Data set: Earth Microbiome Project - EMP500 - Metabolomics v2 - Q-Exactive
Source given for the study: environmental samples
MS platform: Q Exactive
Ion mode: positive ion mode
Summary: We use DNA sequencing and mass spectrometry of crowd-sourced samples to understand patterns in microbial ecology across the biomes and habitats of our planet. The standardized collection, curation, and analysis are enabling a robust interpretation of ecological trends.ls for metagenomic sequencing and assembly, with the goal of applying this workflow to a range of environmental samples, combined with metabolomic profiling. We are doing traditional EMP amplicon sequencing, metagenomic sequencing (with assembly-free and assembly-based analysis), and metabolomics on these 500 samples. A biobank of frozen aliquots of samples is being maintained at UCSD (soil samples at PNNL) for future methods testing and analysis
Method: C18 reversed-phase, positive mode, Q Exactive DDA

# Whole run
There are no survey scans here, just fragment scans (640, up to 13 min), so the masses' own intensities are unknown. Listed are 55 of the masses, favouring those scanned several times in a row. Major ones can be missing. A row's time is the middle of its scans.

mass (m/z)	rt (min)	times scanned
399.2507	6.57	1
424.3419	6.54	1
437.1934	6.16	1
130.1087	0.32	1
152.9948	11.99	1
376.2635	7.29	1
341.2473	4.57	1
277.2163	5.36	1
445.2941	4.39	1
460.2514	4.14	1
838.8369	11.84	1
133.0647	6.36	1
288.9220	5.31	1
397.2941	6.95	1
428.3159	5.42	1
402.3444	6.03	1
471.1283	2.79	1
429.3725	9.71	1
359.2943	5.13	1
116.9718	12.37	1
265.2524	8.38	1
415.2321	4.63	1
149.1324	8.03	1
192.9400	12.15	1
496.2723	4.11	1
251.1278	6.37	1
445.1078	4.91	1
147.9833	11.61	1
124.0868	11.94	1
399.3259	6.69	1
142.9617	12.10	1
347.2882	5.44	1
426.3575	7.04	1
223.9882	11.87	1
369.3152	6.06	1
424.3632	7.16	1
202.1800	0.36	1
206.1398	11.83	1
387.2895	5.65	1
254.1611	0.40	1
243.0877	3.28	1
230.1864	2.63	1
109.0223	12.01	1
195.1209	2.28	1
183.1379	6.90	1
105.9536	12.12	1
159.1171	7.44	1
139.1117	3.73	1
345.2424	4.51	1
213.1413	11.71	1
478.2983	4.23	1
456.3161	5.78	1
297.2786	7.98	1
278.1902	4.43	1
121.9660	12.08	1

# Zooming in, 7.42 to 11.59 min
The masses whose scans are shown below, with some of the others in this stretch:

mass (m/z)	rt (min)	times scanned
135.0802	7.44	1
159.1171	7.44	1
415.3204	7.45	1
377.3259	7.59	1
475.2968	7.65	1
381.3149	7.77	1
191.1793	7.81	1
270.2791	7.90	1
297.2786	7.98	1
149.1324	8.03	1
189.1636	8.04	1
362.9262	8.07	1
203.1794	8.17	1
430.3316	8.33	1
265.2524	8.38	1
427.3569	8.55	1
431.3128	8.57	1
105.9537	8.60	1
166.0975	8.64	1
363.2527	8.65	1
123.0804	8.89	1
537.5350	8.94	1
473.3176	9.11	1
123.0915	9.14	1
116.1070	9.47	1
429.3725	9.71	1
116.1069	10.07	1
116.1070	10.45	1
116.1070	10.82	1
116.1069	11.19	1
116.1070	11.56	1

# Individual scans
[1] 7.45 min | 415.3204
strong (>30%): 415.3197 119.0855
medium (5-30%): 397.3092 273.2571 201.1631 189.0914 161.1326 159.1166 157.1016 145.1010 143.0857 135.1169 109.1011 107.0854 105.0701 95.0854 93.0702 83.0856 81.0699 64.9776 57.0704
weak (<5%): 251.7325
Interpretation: Ion formula C27H43O3+; adduct and structure open.
Annotated peaks:
- 57.0704 C4H9+
- 81.0699 C6H9+
- 83.0856 C6H11+
- 93.0702 C7H9+
- 95.0854 C7H11+
- 105.0701 C8H9+
- 107.0854 C8H11+
- 109.1011 C8H13+
- 119.0855 C9H11+
- 135.1169 C10H15+
- 143.0857 C11H11+
- 145.1010 C11H13+
- 157.1016 C12H13+
- 159.1166 C12H15+
- 161.1326 C12H17+
- 189.0914 C12H13O2+
- 201.1631 C15H21+
- 273.2571 C20H33+
- 397.3092 C27H41O2+ (H2O lost)
- 415.3197 C27H43O3+ precursor

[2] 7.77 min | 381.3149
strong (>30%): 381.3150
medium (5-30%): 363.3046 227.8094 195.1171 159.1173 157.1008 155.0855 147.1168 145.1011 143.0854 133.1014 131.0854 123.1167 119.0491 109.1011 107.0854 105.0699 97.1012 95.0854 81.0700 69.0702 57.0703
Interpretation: Ion formula C27H41O+; adduct and structure open. Class: Steroids and steroid derivatives.
Ranked candidates for C27H44O3 [M+H-2H2O]+:
- Calcitriol, C=C1C(=CC=C2CCCC3(C)C2CCC3C(C)CCCC(C)(C)O)CC(O)CC1O (0.23)
- C=C1CC(O)C(O)C(O)C1=CC=C1CCCC2(C)C1CCC2C(C)CCCC(C)C (0.07)
- C=C1C(=CC=C2C(O)CCC3(C)C2CCC3C(C)CCCC(C)C)CC(O)CC1O (0.06)
- CC(C)CCCC(C)C1CCC2C3C(=O)C=C4CC(O)CC(O)C4(C)C3CCC12C (0.05)
- C=C1C(=CC=C2CCCC3(C)C2CCC3C(C)CCCC(C)C)CC(O)C(O)C1O (0.03)
- something else (0.56)
Annotated peaks:
- 57.0703 C4H9+
- 69.0702 C5H9+
- 81.0700 C6H9+
- 95.0854 C7H11+
- 97.1012 C7H13+
- 105.0699 C8H9+
- 107.0854 C8H11+
- 109.1011 C8H13+
- 119.0491 C8H7O+
- 123.1167 C9H15+
- 131.0854 C10H11+
- 133.1014 C10H13+
- 143.0854 C11H11+
- 145.1011 C11H13+
- 147.1168 C11H15+
- 155.0855 C12H11+
- 157.1008 C12H13+
- 159.1173 C12H15+
- 195.1171 C15H15+
- 363.3046 C27H39+ (H2O lost)
- 381.3150 C27H41O+ precursor

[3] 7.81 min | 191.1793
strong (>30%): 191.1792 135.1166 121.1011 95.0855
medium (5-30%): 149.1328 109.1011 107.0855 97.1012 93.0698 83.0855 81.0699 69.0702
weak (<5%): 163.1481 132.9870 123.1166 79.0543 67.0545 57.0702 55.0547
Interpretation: Ion formula C14H23+; adduct and structure open.
Annotated peaks:
- 55.0547 C4H7+
- 57.0702 C4H9+
- 67.0545 C5H7+
- 69.0702 C5H9+
- 79.0543 C6H7+
- 81.0699 C6H9+
- 83.0855 C6H11+
- 93.0698 C7H9+ (C7H14 lost)
- 95.0855 C7H11+ (C7H12 lost)
- 97.1012 C7H13+ (C7H10 lost)
- 107.0855 C8H11+ (C6H12 lost)
- 109.1011 C8H13+ (C6H10 lost)
- 121.1011 C9H13+ (C5H10 lost)
- 123.1166 C9H15+ (C5H8 lost)
- 135.1166 C10H15+ (C4H8 lost)
- 149.1328 C11H17+ (C3H6 lost)
- 163.1481 C12H19+ (C2H4 lost)
- 191.1792 C14H23+ precursor

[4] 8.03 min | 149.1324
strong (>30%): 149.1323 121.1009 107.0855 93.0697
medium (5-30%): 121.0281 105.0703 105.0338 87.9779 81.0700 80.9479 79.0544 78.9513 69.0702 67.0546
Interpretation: Ion formula C11H17+; adduct and structure open.
Annotated peaks:
- 67.0546 C5H7+ (C6H10 lost)
- 69.0702 C5H9+ (C6H8 lost)
- 79.0544 C6H7+ (C5H10 lost)
- 81.0700 C6H9+ (C5H8 lost)
- 93.0697 C7H9+ (C4H8 lost)
- 105.0703 C8H9+ (C3H8 lost)
- 107.0855 C8H11+ (C3H6 lost)
- 121.1009 C9H13+ (C2H4 lost)
- 149.1323 C11H17+ precursor

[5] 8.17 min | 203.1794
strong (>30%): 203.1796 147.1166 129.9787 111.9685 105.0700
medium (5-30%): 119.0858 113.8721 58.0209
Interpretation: Best ion formula, uncertain: C15H23+.
Annotated peaks:
- 105.0700 C8H9+ (C7H14 lost)
- 119.0858 C9H11+ (C6H12 lost)
- 147.1166 C11H15+ (C4H8 lost)
- 203.1796 C15H23+ precursor

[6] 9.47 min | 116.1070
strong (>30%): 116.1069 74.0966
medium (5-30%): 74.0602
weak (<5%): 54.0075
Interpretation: Ion formula C6H14NO+; adduct and structure open. Class: Carboxylic acids and derivatives.
Annotated peaks:
- 74.0602 C3H8NO+ (C3H6 lost)
- 74.0966 C4H12N+ (C2H2O lost)
- 116.1069 C6H14NO+ precursor

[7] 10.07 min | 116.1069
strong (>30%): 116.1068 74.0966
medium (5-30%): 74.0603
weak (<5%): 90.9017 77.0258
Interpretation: Ion formula C6H14NO+; adduct and structure open. Class: Carboxylic acids and derivatives.
Annotated peaks:
- 74.0603 C3H8NO+ (C3H6 lost)
- 74.0966 C4H12N+ (C2H2O lost)
- 116.1068 C6H14NO+ precursor

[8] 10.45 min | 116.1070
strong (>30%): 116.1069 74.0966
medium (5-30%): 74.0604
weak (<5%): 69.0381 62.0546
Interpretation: Ion formula C6H14NO+; adduct and structure open. Class: Carboxylic acids and derivatives.
Annotated peaks:
- 74.0604 C3H8NO+ (C3H6 lost)
- 74.0966 C4H12N+ (C2H2O lost)
- 116.1069 C6H14NO+ precursor

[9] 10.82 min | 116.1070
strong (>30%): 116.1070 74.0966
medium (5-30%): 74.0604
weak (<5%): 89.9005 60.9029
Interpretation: Ion formula C6H14NO+; adduct and structure open. Class: Carboxylic acids and derivatives.
Annotated peaks:
- 74.0604 C3H8NO+ (C3H6 lost)
- 74.0966 C4H12N+ (C2H2O lost)
- 116.1070 C6H14NO+ precursor

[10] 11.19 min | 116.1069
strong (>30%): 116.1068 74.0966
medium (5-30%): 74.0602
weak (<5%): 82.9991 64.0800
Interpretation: Ion formula C6H14NO+; adduct and structure open. Class: Carboxylic acids and derivatives.
Annotated peaks:
- 74.0602 C3H8NO+ (C3H6 lost)
- 74.0966 C4H12N+ (C2H2O lost)
- 116.1068 C6H14NO+ precursor

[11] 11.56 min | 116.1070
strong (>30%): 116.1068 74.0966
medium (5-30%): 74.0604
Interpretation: Ion formula C6H14NO+; adduct and structure open. Class: Carboxylic acids and derivatives.
Annotated peaks:
- 74.0604 C3H8NO+ (C3H6 lost)
- 74.0966 C4H12N+ (C2H2O lost)
- 116.1068 C6H14NO+ precursor

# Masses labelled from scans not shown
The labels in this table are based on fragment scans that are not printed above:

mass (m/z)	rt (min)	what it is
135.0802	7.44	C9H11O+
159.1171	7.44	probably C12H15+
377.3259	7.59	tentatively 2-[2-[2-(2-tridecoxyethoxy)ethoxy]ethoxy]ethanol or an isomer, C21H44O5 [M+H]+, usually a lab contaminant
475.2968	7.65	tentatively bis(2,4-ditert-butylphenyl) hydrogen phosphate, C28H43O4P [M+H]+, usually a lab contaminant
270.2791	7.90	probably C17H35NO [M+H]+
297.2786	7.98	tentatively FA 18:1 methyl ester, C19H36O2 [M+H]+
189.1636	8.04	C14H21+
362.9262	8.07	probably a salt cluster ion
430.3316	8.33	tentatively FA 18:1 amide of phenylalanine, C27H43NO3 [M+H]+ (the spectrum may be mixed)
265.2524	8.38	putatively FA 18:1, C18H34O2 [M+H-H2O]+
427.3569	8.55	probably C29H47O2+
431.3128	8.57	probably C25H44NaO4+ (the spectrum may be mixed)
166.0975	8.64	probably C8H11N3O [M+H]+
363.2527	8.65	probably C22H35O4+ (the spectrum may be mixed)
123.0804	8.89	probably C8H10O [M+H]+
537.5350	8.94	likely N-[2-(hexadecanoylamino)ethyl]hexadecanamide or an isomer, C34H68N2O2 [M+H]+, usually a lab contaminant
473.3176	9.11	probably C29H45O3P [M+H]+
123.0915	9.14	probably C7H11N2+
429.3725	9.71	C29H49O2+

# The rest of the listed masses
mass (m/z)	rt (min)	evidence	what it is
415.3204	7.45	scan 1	C27H43O3+
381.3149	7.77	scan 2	C27H41O+
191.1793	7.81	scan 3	C14H23+
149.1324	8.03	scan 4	C11H17+
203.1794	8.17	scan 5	tentatively C15H23+
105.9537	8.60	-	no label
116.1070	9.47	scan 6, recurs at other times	C6H14NO+ (perhaps background, or a peak's tail)
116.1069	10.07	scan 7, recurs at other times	C6H14NO+ (perhaps background, or a peak's tail)
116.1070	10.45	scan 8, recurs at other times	C6H14NO+ (perhaps background, or a peak's tail)
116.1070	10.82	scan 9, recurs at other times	C6H14NO+ (perhaps background, or a peak's tail)
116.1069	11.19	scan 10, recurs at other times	C6H14NO+ (perhaps background, or a peak's tail)
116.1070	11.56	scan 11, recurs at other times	C6H14NO+ (perhaps background, or a peak's tail)